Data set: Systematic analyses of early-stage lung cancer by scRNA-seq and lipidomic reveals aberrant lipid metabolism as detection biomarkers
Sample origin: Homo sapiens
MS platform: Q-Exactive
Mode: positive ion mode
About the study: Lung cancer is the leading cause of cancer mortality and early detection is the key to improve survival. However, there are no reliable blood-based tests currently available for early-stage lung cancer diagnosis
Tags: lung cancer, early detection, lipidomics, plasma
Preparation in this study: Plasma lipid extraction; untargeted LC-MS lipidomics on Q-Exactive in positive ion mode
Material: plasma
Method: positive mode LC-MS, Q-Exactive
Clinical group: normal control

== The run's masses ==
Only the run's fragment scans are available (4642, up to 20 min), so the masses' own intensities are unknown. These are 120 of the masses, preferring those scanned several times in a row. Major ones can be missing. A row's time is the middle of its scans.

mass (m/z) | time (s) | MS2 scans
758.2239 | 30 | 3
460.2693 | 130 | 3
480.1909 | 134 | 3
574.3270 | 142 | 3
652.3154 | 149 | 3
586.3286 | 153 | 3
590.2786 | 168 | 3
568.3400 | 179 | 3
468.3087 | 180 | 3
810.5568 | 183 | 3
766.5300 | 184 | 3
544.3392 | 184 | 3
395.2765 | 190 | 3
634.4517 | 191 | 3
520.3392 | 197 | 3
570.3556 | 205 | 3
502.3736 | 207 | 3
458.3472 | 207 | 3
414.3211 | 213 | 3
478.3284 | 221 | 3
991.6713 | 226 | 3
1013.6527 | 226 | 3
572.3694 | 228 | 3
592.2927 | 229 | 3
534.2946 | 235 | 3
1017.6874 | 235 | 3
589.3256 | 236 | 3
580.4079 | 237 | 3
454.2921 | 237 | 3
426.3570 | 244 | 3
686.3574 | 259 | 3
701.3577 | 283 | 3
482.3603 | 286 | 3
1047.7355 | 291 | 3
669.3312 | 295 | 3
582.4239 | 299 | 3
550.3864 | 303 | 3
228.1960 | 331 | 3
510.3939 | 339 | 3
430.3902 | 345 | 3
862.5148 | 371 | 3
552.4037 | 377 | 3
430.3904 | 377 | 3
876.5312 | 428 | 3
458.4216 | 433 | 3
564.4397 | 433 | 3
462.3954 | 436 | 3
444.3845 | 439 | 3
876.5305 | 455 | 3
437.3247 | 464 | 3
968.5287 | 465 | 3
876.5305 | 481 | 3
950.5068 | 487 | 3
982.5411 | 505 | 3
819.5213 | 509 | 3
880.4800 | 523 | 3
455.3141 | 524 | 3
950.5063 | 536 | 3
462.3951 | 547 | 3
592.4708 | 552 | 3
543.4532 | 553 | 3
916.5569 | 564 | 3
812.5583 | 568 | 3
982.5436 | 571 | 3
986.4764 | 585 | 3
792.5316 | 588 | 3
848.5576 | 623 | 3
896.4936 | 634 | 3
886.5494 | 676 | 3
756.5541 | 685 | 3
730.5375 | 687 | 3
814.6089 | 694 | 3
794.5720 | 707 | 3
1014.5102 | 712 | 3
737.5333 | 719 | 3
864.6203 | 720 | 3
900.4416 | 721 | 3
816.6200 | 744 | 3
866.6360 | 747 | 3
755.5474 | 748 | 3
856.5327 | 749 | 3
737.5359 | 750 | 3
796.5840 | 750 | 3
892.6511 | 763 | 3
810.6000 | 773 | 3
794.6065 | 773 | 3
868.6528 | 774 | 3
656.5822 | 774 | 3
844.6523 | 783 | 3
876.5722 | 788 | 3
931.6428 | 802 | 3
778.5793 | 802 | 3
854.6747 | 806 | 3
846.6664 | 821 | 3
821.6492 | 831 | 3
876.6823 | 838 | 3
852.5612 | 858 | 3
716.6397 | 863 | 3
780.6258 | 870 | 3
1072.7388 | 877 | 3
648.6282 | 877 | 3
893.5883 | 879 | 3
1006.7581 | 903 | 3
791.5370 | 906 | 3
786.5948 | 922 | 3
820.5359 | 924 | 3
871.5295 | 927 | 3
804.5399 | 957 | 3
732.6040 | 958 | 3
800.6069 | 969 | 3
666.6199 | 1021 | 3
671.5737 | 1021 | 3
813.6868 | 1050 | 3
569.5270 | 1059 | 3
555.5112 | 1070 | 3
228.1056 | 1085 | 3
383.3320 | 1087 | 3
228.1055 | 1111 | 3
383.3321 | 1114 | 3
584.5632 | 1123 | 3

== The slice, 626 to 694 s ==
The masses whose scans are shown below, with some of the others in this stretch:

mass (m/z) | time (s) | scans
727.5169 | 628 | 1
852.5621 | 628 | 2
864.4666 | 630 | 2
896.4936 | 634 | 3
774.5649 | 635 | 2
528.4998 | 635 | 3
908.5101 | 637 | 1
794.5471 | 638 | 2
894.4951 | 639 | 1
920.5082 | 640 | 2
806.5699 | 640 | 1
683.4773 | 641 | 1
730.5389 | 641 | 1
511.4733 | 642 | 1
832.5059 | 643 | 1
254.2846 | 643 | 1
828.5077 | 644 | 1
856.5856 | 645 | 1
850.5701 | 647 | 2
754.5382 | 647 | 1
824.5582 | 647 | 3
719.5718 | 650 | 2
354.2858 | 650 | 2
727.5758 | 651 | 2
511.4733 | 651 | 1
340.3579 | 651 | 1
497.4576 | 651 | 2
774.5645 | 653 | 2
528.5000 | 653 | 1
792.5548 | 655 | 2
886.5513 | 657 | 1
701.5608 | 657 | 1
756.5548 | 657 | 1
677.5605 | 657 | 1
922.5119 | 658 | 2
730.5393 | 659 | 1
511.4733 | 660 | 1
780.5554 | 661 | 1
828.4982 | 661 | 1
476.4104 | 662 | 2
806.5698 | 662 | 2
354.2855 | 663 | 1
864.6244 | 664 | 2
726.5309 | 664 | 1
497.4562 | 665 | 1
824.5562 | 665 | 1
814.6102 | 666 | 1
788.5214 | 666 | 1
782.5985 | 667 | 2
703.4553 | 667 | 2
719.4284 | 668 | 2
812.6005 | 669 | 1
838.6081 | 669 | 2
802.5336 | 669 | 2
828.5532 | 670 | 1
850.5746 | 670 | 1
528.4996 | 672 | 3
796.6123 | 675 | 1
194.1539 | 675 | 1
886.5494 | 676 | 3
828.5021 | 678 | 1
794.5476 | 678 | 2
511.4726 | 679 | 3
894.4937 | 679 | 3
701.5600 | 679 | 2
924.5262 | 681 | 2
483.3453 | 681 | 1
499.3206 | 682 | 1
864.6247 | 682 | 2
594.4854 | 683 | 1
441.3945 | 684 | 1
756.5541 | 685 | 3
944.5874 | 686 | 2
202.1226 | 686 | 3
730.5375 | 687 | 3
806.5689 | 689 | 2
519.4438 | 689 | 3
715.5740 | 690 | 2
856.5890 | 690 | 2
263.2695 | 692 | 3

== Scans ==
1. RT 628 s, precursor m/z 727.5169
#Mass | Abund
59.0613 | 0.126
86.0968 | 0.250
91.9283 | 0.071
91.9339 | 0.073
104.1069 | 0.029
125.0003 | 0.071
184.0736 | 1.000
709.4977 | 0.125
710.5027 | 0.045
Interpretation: Fragments with one fitting formula: 86.0968 C5H12N+, 59.0613 C2H7N2+.

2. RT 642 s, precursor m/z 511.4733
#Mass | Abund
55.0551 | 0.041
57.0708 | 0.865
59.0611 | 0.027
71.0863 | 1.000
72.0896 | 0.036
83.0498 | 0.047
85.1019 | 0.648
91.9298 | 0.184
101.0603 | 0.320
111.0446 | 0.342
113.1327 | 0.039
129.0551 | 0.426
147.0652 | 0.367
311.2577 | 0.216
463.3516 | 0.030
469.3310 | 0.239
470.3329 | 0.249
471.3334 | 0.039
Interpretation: Ion formula C32H63O4+; adduct and structure open. (p = 0.99). Likely class: Fatty Acyls.
Peak formulas, by exact mass: 55.0551 = C4H7+; 57.0708 = C4H9+; 71.0863 = C5H11+; 83.0498 = C5H7O+; 85.1019 = C6H13+; 101.0603 = C5H9O2+; 111.0446 = C6H7O2+; 129.0551 = C6H9O3+; 147.0652 = C6H11O4+; 311.2577 = C19H35O3+

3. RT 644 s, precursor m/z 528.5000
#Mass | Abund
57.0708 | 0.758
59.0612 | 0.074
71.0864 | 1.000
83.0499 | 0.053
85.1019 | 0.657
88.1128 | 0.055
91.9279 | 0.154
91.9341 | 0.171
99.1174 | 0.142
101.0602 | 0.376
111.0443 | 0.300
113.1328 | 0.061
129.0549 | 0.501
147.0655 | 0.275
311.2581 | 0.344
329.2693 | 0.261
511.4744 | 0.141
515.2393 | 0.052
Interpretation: Ion C32H66NO4+, likely [M+NH4]+ of C32H62O4; structure open. (p = 0.99). Likely class: Fatty Acyls.
Structure candidates for C32H62O4 [M+NH4]+, most likely first: bis(11-methyldodecyl) hexanedioate, CC(C)CCCCCCCCCCOC(=O)CCCCC(=O)OCCCCCCCCCCC(C)C, p=23%; ditridecyl hexanedioate, CCCCCCCCCCCCCOC(=O)CCCCC(=O)OCCCCCCCCCCCCC, p=6%; bis(3-butylnonyl) hexanedioate, CCCCCCC(CCCC)CCOC(=O)CCCCC(=O)OCCC(CCCC)CCCCCC, p=5%; not listed, p=66%
Peak formulas, by exact mass: 57.0708 = C4H9+; 71.0864 = C5H11+; 83.0499 = C5H7O+; 85.1019 = C6H13+; 99.1174 = C7H15+; 101.0602 = C5H9O2+; 111.0443 = C6H7O2+; 113.1328 = C8H17+; 129.0549 = C6H9O3+; 147.0655 = C6H11O4+; 329.2693 = C19H37O4+ (loss of C13H29N); 511.4744 = C32H63O4+ (loss of NH3)

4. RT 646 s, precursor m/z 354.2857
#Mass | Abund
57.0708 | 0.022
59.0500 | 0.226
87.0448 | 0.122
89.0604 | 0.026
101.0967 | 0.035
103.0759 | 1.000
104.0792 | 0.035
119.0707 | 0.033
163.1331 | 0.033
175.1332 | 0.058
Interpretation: Ion C17H40NO6+, likely [M+NH4]+ of C17H36O6; structure open. (p = 0.95). Likely class: Organooxygen compounds.
Structure candidates for C17H36O6 [M+NH4]+, most likely first: CCCCOCCOCCOCOCCOCCOCCCC, p=42%; not listed, p=58%
Peak formulas, by exact mass: 59.0500 = C3H7O+; 87.0448 = C4H7O2+; 103.0759 = C5H11O2+; 175.1332 = C9H19O3+

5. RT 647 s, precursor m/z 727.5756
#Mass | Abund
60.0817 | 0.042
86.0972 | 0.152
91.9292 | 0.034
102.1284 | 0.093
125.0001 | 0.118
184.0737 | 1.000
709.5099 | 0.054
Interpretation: sphingomyelin; SM 36:3;O2; C41H79N2O6P; [M+H]+.
Peak formulas, by exact mass: 60.0817 = C3H10N+; 86.0972 = C5H12N+; 102.1284 = C6H16N+; 184.0737 = C5H15NO4P+

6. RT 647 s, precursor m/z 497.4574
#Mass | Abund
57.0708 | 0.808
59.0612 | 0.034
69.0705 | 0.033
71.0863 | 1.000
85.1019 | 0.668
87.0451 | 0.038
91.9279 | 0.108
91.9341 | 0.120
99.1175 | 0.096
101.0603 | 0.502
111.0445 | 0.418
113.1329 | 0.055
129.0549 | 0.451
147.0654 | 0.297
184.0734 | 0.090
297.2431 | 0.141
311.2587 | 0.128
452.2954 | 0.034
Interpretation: Ion formula C31H61O4+; adduct and structure open. (p = 0.99). Likely class: Fatty Acyls.
Peak formulas, by exact mass: 57.0708 = C4H9+; 71.0863 = C5H11+; 85.1019 = C6H13+; 99.1175 = C7H15+; 101.0603 = C5H9O2+; 111.0445 = C6H7O2+; 113.1329 = C8H17+; 129.0549 = C6H9O3+; 147.0654 = C6H11O4+; 297.2431 = C18H33O3+; 311.2587 = C19H35O3+ (loss of C12H26O)

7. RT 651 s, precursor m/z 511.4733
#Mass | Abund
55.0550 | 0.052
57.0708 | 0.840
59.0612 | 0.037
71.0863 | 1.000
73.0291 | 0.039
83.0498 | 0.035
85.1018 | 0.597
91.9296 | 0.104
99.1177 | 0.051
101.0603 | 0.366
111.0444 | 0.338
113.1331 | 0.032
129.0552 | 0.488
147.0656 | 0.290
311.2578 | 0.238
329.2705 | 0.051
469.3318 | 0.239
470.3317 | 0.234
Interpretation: Ion formula C32H63O4+; adduct and structure open. (p = 0.99). Likely class: Fatty Acyls.
Peak formulas, by exact mass: 55.0550 = C4H7+; 57.0708 = C4H9+; 71.0863 = C5H11+; 85.1018 = C6H13+; 99.1177 = C7H15+; 101.0603 = C5H9O2+; 111.0444 = C6H7O2+; 129.0552 = C6H9O3+; 147.0656 = C6H11O4+; 311.2578 = C19H35O3+; 329.2705 = C19H37O4+ (loss of C13H26)

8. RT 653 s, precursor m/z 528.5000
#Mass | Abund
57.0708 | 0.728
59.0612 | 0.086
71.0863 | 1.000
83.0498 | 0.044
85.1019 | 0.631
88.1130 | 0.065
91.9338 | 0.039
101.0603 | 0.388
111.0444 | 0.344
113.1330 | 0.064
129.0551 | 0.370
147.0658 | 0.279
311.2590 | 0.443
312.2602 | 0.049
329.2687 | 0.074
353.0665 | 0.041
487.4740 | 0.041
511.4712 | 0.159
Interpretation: Ion C32H66NO4+, likely [M+NH4]+ of C32H62O4; structure open. (p = 0.99). Likely class: Fatty Acyls.
Structure candidates for C32H62O4 [M+NH4]+, most likely first: bis(11-methyldodecyl) hexanedioate, CC(C)CCCCCCCCCCOC(=O)CCCCC(=O)OCCCCCCCCCCC(C)C, p=23%; ditridecyl hexanedioate, CCCCCCCCCCCCCOC(=O)CCCCC(=O)OCCCCCCCCCCCCC, p=6%; bis(3-butylnonyl) hexanedioate, CCCCCCC(CCCC)CCOC(=O)CCCCC(=O)OCCC(CCCC)CCCCCC, p=5%; not listed, p=66%
Peak formulas, by exact mass: 57.0708 = C4H9+; 71.0863 = C5H11+; 83.0498 = C5H7O+; 85.1019 = C6H13+; 101.0603 = C5H9O2+; 111.0444 = C6H7O2+; 113.1330 = C8H17+; 129.0551 = C6H9O3+; 147.0658 = C6H11O4+; 329.2687 = C19H37O4+ (loss of C13H29N); 487.4740 = C30H63O4+ (loss of C2H3N); 511.4712 = C32H63O4+ (loss of NH3)

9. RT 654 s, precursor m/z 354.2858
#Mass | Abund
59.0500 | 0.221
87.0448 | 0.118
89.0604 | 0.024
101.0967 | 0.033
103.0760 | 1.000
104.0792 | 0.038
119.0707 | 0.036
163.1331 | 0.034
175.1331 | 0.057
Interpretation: Ion C17H40NO6+, likely [M+NH4]+ of C17H36O6; structure open. (p = 0.95). Likely class: Organooxygen compounds.
Structure candidates for C17H36O6 [M+NH4]+, most likely first: CCCCOCCOCCOCOCCOCCOCCCC, p=42%; not listed, p=58%
Peak formulas, by exact mass: 59.0500 = C3H7O+; 87.0448 = C4H7O2+; 103.0760 = C5H11O2+; 175.1331 = C9H19O3+

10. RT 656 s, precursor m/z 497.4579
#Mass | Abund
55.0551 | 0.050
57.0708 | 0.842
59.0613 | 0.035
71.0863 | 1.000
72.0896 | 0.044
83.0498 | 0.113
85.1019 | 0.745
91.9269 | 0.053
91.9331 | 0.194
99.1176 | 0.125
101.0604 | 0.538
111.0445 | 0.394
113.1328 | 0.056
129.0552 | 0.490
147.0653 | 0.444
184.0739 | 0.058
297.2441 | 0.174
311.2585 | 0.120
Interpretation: Ion formula C31H61O4+; adduct and structure open. (p = 0.99). Likely class: Fatty Acyls.
Peak formulas, by exact mass: 55.0551 = C4H7+; 57.0708 = C4H9+; 71.0863 = C5H11+; 83.0498 = C5H7O+; 85.1019 = C6H13+; 99.1176 = C7H15+; 101.0604 = C5H9O2+; 111.0445 = C6H7O2+; 113.1328 = C8H17+; 129.0552 = C6H9O3+; 147.0653 = C6H11O4+; 297.2441 = C18H33O3+; 311.2585 = C19H35O3+ (loss of C12H26O)

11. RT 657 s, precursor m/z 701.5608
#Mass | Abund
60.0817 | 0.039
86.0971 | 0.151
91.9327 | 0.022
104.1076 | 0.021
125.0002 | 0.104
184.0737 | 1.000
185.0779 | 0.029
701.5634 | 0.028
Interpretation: Lipid: SM 34:2;O2 (C39H77N2O6P, [M+H]+).
Peak formulas, by exact mass: 86.0971 = C5H12N+; 184.0737 = C5H15NO4P+; 701.5634 = C39H78N2O6P+ precursor

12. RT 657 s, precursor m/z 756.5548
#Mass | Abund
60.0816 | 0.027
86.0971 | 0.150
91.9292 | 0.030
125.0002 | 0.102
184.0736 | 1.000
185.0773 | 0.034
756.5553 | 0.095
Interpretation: Lipid: PC 34:3 (C42H78NO8P, [M+H]+).
Peak formulas, by exact mass: 86.0971 = C5H12N+; 125.0002 = C2H6O4P+; 184.0736 = C5H15NO4P+; 756.5553 = C42H79NO8P+ precursor

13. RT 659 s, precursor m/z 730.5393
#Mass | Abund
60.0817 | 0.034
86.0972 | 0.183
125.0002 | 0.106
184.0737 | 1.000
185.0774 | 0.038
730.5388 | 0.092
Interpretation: PC 32:2, C40H76NO8P, [M+H]+; phosphatidylcholine by its class-specific fragments.
Peak formulas, by exact mass: 86.0972 = C5H12N+; 125.0002 = C2H6O4P+; 184.0737 = C5H15NO4P+; 730.5388 = C40H77NO8P+ precursor

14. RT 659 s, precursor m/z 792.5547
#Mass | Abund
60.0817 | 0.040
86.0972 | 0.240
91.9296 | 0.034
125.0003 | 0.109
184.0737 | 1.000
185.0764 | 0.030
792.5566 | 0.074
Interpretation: Ion formula C45H79NO8P+; adduct and structure open. (p = 0.99). Likely class: Glycerophospholipids.
Peak formulas, by exact mass: 86.0972 = C5H12N+; 125.0003 = C2H6O4P+; 184.0737 = C5H15NO4P+; 792.5566 = C45H79NO8P+ precursor

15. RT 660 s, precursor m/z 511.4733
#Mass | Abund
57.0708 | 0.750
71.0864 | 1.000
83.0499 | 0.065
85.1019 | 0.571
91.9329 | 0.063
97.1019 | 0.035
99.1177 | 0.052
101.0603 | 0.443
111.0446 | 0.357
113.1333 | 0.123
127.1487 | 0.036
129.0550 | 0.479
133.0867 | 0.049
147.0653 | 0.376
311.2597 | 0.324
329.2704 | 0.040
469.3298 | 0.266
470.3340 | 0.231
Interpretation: Ion formula C32H63O4+; adduct and structure open. (p = 0.99). Likely class: Fatty Acyls.
Peak formulas, by exact mass: 57.0708 = C4H9+; 71.0864 = C5H11+; 83.0499 = C5H7O+; 85.1019 = C6H13+; 99.1177 = C7H15+; 101.0603 = C5H9O2+; 111.0446 = C6H7O2+; 113.1333 = C8H17+; 129.0550 = C6H9O3+; 147.0653 = C6H11O4+; 311.2597 = C19H35O3+

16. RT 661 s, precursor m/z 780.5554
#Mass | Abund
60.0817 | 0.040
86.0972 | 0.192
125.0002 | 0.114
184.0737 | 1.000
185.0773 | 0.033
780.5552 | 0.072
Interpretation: Level 3: PC 36:5 | C44H78NO8P | [M+H]+.
Peak formulas, by exact mass: 60.0817 = C3H10N+; 86.0972 = C5H12N+; 125.0002 = C2H6O4P+; 184.0737 = C5H15NO4P+; 780.5552 = C44H79NO8P+ precursor

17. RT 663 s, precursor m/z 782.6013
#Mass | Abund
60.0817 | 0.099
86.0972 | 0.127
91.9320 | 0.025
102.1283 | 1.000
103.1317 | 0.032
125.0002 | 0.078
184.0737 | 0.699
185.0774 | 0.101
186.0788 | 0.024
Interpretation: Level 4: C45H85NO7P+.
Peak formulas, by exact mass: 60.0817 = C3H10N+; 86.0972 = C5H12N+; 102.1283 = C6H16N+; 125.0002 = C2H6O4P+; 184.0737 = C5H15NO4P+

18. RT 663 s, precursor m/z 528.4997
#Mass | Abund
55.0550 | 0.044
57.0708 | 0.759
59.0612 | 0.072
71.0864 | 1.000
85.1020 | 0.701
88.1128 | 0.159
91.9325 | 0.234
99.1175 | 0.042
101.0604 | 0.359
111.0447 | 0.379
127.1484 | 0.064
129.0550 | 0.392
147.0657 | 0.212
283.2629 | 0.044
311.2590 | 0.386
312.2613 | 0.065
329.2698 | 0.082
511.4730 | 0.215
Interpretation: Ion C32H66NO4+, likely [M+NH4]+ of C32H62O4; structure open. (p = 0.99). Likely class: Fatty Acyls.
Structure candidates for C32H62O4 [M+NH4]+, most likely first: bis(11-methyldodecyl) hexanedioate, CC(C)CCCCCCCCCCOC(=O)CCCCC(=O)OCCCCCCCCCCC(C)C, p=23%; ditridecyl hexanedioate, CCCCCCCCCCCCCOC(=O)CCCCC(=O)OCCCCCCCCCCCCC, p=6%; bis(3-butylnonyl) hexanedioate, CCCCCCC(CCCC)CCOC(=O)CCCCC(=O)OCCC(CCCC)CCCCCC, p=5%; not listed, p=66%
Peak formulas, by exact mass: 55.0550 = C4H7+; 57.0708 = C4H9+; 71.0864 = C5H11+; 85.1020 = C6H13+; 99.1175 = C7H15+; 101.0604 = C5H9O2+; 111.0447 = C6H7O2+; 127.1484 = C9H19+; 129.0550 = C6H9O3+; 147.0657 = C6H11O4+; 283.2629 = C18H35O2+; 329.2698 = C19H37O4+ (loss of C13H29N); 511.4730 = C32H63O4+ (loss of NH3)

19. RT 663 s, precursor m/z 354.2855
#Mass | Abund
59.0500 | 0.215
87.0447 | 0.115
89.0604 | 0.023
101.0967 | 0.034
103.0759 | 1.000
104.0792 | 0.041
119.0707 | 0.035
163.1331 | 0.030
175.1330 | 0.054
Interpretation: Ion C17H40NO6+, likely [M+NH4]+ of C17H36O6; structure open. (p = 0.95). Likely class: Organooxygen compounds.
Structure candidates for C17H36O6 [M+NH4]+, most likely first: CCCCOCCOCCOCOCCOCCOCCCC, p=42%; not listed, p=58%
Peak formulas, by exact mass: 59.0500 = C3H7O+; 87.0447 = C4H7O2+; 103.0759 = C5H11O2+; 175.1330 = C9H19O3+

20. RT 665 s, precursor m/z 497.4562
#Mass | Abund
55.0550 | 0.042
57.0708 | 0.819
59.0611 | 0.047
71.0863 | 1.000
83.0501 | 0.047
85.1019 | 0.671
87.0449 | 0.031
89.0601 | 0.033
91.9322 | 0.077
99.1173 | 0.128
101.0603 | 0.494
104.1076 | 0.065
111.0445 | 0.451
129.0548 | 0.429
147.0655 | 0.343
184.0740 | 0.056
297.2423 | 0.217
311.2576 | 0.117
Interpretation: Ion formula C31H61O4+; adduct and structure open. (p = 0.99). Likely class: Fatty Acyls.
Peak formulas, by exact mass: 55.0550 = C4H7+; 57.0708 = C4H9+; 71.0863 = C5H11+; 83.0501 = C5H7O+; 85.1019 = C6H13+; 99.1173 = C7H15+; 101.0603 = C5H9O2+; 111.0445 = C6H7O2+; 129.0548 = C6H9O3+; 147.0655 = C6H11O4+; 297.2423 = C18H33O3+; 311.2576 = C19H35O3+ (loss of C12H26O)

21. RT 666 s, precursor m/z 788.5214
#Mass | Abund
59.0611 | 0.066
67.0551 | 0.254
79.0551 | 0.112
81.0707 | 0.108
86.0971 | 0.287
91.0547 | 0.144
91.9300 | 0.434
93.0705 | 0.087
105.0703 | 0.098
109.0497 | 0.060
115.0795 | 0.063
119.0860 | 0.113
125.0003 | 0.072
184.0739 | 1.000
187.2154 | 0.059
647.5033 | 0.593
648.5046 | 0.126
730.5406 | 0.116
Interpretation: Ion formula probably C45H75NO8P+. (p = 0.76). Likely class: Glycerophospholipids. A better scan would help confirm this.
Peak formulas, by exact mass: 67.0551 = C5H7+; 79.0551 = C6H7+; 81.0707 = C6H9+; 86.0971 = C5H12N+; 91.0547 = C7H7+; 93.0705 = C7H9+; 105.0703 = C8H9+; 109.0497 = C3H9O4+; 119.0860 = C9H11+; 125.0003 = C2H6O4P+; 184.0739 = C5H15NO4P+

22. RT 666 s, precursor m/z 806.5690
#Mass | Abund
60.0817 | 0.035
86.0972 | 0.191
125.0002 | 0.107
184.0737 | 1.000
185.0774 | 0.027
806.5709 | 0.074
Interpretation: PC 38:6, C46H80NO8P, [M+H]+; phosphatidylcholine by its class-specific fragments. Sum composition; the individual chains are not resolved.
Peak formulas, by exact mass: 86.0972 = C5H12N+; 125.0002 = C2H6O4P+; 184.0737 = C5H15NO4P+; 806.5709 = C46H81NO8P+ precursor

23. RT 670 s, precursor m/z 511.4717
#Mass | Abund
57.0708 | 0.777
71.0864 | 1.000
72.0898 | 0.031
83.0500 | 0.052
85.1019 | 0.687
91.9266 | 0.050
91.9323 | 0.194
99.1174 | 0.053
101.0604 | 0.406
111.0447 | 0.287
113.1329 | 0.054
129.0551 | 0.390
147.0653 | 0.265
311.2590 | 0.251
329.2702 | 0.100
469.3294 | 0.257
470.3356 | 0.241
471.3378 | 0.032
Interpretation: Ion formula C32H63O4+; adduct and structure open. (p = 0.99). Likely class: Fatty Acyls.
Peak formulas, by exact mass: 57.0708 = C4H9+; 71.0864 = C5H11+; 83.0500 = C5H7O+; 85.1019 = C6H13+; 99.1174 = C7H15+; 101.0604 = C5H9O2+; 111.0447 = C6H7O2+; 113.1329 = C8H17+; 129.0551 = C6H9O3+; 147.0653 = C6H11O4+; 311.2590 = C19H35O3+; 329.2702 = C19H37O4+ (loss of C13H26)

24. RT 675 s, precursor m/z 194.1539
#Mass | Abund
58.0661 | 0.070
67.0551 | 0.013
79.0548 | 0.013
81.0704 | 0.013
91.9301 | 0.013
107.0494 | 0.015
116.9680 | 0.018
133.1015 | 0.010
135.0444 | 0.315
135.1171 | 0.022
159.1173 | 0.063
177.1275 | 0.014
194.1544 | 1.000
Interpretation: Ion C12H20NO+, likely [M+H]+ of C12H19NO; structure open.

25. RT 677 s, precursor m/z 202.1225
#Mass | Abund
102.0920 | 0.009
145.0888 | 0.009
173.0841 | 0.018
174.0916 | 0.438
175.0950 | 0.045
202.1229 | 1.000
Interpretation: Tentatively 6-ethoxy-2,4-dimethylquinoline, CCOc1ccc2nc(C)cc(C)c2c1 (C13H15NO, [M+H]+). (p = 0.66).
Structure candidates for C13H15NO [M+H]+, most likely first: 6-ethoxy-2,4-dimethylquinoline, CCOc1ccc2nc(C)cc(C)c2c1, p=66%; not listed, p=34%
Peak formulas, by exact mass: 174.0916 = C11H12NO+ (loss of C2H4); 202.1229 = C13H16NO+ precursor

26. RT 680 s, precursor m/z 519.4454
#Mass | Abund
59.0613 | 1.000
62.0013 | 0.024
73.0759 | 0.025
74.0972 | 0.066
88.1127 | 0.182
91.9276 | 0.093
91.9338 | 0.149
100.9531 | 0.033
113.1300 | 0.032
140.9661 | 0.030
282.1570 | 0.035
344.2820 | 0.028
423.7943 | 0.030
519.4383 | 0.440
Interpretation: Fragments with one fitting formula: 88.1127 C5H14N+, 74.0972 C4H12N+, 59.0613 C2H7N2+.

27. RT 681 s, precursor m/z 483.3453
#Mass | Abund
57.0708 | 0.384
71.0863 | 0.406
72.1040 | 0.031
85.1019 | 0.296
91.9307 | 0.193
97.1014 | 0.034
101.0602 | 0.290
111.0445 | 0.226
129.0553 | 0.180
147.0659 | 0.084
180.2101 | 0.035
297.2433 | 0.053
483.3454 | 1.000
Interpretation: Tentatively 2-O-(8-methylnonyl) 1-O-undecyl benzene-1,2-dicarboxylate, CCCCCCCCCCCOC(=O)c1ccccc1C(=O)OCCCCCCCC(C)C or a related isomer (C29H48O4, [M+Na]+). Another ion of the same compound would help confirm this. (p = 0.51).
Peak formulas, by exact mass: 57.0708 = C4H9+; 71.0863 = C5H11+; 85.1019 = C6H13+; 97.1014 = C7H13+; 101.0602 = C5H9O2+; 111.0445 = C6H7O2+; 129.0553 = C6H9O3+; 147.0659 = C6H11O4+; 483.3454 = C29H48NaO4+ precursor

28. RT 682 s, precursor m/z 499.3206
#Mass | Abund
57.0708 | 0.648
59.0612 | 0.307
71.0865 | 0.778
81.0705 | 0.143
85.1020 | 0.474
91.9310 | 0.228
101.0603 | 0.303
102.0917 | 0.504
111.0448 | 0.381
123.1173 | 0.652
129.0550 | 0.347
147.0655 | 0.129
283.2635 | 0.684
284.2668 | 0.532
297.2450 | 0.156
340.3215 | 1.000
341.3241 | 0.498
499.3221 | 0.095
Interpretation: Appears at about the same time as scan 27, and together they fit one molecule, C29H48O4, as [M+Na]+ there and [M+K]+ here. The ion is then C29H48KO4+.
Peak formulas, by exact mass: 57.0708 = C4H9+; 71.0865 = C5H11+; 81.0705 = C6H9+; 85.1020 = C6H13+; 101.0603 = C5H9O2+; 111.0448 = C6H7O2+; 123.1173 = C9H15+; 129.0550 = C6H9O3+; 147.0655 = C6H11O4+; 283.2635 = C18H35O2+; 297.2450 = C18H33O3+; 499.3221 = C29H48KO4+ precursor

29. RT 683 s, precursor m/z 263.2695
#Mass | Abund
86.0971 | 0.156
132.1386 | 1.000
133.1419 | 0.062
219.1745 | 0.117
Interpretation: Ion formula probably C14H35N2O2+. (p = 0.78).
Peak formulas, by exact mass: 86.0971 = C5H12N+; 132.1386 = C7H18NO+ (loss of C7H17NO)

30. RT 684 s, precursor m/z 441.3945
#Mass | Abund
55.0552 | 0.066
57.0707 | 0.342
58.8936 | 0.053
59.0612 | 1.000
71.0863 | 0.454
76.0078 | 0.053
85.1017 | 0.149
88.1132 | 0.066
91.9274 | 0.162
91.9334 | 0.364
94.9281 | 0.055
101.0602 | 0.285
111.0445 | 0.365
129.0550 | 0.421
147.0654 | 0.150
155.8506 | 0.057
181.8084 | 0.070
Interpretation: Ion C27H53O4+, likely [M+H]+ of C27H52O4; structure open. (p = 0.88). Likely class: Fatty Acyls.
Structure candidates for C27H52O4 [M+H]+, most likely first: CCCCCCCCCCCCCOC(=O)CCCCC(=O)OCCCCCCCC (in silico), p=14%; not listed, p=86%
Peak formulas, by exact mass: 55.0552 = C4H7+; 57.0707 = C4H9+; 71.0863 = C5H11+; 85.1017 = C6H13+; 101.0602 = C5H9O2+; 111.0445 = C6H7O2+; 129.0550 = C6H9O3+; 147.0654 = C6H11O4+

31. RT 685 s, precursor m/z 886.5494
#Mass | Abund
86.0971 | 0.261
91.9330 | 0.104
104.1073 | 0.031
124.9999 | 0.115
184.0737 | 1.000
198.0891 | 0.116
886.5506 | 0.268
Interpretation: Ion formula probably C48H82NNaO10P+. Another ion of the same compound would help confirm this. (p = 0.53).
Peak formulas, by exact mass: 86.0971 = C5H12N+

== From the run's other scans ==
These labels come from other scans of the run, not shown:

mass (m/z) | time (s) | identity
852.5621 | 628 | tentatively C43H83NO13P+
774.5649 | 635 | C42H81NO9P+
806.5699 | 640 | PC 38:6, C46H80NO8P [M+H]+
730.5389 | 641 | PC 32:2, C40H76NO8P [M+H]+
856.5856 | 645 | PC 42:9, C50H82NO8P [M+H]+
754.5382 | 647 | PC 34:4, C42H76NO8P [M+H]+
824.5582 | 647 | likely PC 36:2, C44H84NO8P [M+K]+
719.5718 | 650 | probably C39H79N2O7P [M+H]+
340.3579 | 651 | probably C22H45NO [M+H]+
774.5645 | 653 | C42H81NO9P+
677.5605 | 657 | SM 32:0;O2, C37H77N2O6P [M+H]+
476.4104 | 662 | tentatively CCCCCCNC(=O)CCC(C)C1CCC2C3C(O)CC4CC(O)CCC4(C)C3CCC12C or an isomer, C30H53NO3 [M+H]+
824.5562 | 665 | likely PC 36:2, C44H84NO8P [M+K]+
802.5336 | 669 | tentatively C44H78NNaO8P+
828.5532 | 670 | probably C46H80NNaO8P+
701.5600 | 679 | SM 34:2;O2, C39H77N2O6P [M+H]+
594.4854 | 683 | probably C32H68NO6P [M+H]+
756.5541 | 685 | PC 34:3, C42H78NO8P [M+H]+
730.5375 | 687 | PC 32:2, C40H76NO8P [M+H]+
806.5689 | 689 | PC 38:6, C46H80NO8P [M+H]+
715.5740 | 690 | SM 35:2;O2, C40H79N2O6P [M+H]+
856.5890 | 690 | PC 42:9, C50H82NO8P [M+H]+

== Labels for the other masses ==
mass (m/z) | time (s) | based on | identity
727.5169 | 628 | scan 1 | unassigned
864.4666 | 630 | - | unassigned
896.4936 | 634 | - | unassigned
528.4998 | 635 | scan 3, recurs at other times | probably C32H62O4 [M+NH4]+ (perhaps background, or a peak's tail)
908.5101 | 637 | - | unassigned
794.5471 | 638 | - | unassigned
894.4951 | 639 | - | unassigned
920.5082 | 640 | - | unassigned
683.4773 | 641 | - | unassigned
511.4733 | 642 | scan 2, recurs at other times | C32H63O4+ (perhaps background, or a peak's tail)
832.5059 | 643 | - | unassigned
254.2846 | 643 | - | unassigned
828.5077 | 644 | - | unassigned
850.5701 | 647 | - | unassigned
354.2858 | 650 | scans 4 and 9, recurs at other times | probably C17H36O6 [M+NH4]+ (perhaps background, or a peak's tail)
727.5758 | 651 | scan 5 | SM 36:3;O2, C41H79N2O6P [M+H]+
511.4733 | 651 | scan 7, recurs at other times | C32H63O4+ (perhaps background, or a peak's tail)
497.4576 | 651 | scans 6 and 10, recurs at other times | C31H61O4+ (perhaps background, or a peak's tail)
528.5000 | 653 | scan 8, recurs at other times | probably C32H62O4 [M+NH4]+ (perhaps background, or a peak's tail)
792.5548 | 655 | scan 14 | C45H79NO8P+
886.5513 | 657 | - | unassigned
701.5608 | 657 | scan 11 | SM 34:2;O2, C39H77N2O6P [M+H]+
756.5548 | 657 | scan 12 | PC 34:3, C42H78NO8P [M+H]+
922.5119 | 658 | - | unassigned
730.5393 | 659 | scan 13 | PC 32:2, C40H76NO8P [M+H]+
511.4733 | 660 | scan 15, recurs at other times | C32H63O4+ (perhaps background, or a peak's tail)
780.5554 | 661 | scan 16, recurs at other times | PC 36:5, C44H78NO8P [M+H]+ (perhaps background, or a peak's tail)
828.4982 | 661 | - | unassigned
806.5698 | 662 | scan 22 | PC 38:6, C46H80NO8P [M+H]+
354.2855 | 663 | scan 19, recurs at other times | probably C17H36O6 [M+NH4]+ (perhaps background, or a peak's tail)
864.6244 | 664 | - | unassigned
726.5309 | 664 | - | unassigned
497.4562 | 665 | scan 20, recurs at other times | C31H61O4+ (perhaps background, or a peak's tail)
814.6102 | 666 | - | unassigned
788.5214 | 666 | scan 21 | tentatively C45H75NO8P+
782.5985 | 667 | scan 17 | C45H85NO7P+
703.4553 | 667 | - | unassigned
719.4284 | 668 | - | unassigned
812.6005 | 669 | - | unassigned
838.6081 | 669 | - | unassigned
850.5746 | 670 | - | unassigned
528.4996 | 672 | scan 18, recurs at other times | probably C32H62O4 [M+NH4]+ (perhaps background, or a peak's tail)
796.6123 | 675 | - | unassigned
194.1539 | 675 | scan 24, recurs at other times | probably C12H19NO [M+H]+ (perhaps background, or a peak's tail)
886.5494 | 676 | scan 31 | tentatively C48H82NNaO10P+
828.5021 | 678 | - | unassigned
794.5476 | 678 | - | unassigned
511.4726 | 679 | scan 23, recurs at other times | C32H63O4+ (perhaps background, or a peak's tail)
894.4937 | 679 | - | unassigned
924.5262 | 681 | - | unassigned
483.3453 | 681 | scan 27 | tentatively 2-O-(8-methylnonyl) 1-O-undecyl benzene-1,2-dicarboxylate or an isomer, C29H48O4 [M+Na]+, usually a lab contaminant
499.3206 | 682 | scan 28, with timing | probably [M+K]+ of the molecule that gives 483.3453 (C29H48O4), usually a lab contaminant
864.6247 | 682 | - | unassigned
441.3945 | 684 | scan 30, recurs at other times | probably C27H52O4 [M+H]+ (perhaps background, or a peak's tail)
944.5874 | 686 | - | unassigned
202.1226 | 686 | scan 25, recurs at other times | tentatively 6-ethoxy-2,4-dimethylquinoline, C13H15NO [M+H]+ (perhaps background, or a peak's tail)
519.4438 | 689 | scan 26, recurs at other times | unassigned (perhaps background, or a peak's tail)
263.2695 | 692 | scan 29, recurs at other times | tentatively C14H35N2O2+ (perhaps background, or a peak's tail)

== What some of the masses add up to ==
- At 681 s, 2 masses probably come from one molecule, tentatively 2-O-(8-methylnonyl) 1-O-undecyl benzene-1,2-dicarboxylate or an isomer (C29H48O4), usually a lab contaminant: 483.3453 [M+Na]+ and 499.3206 [M+K]+.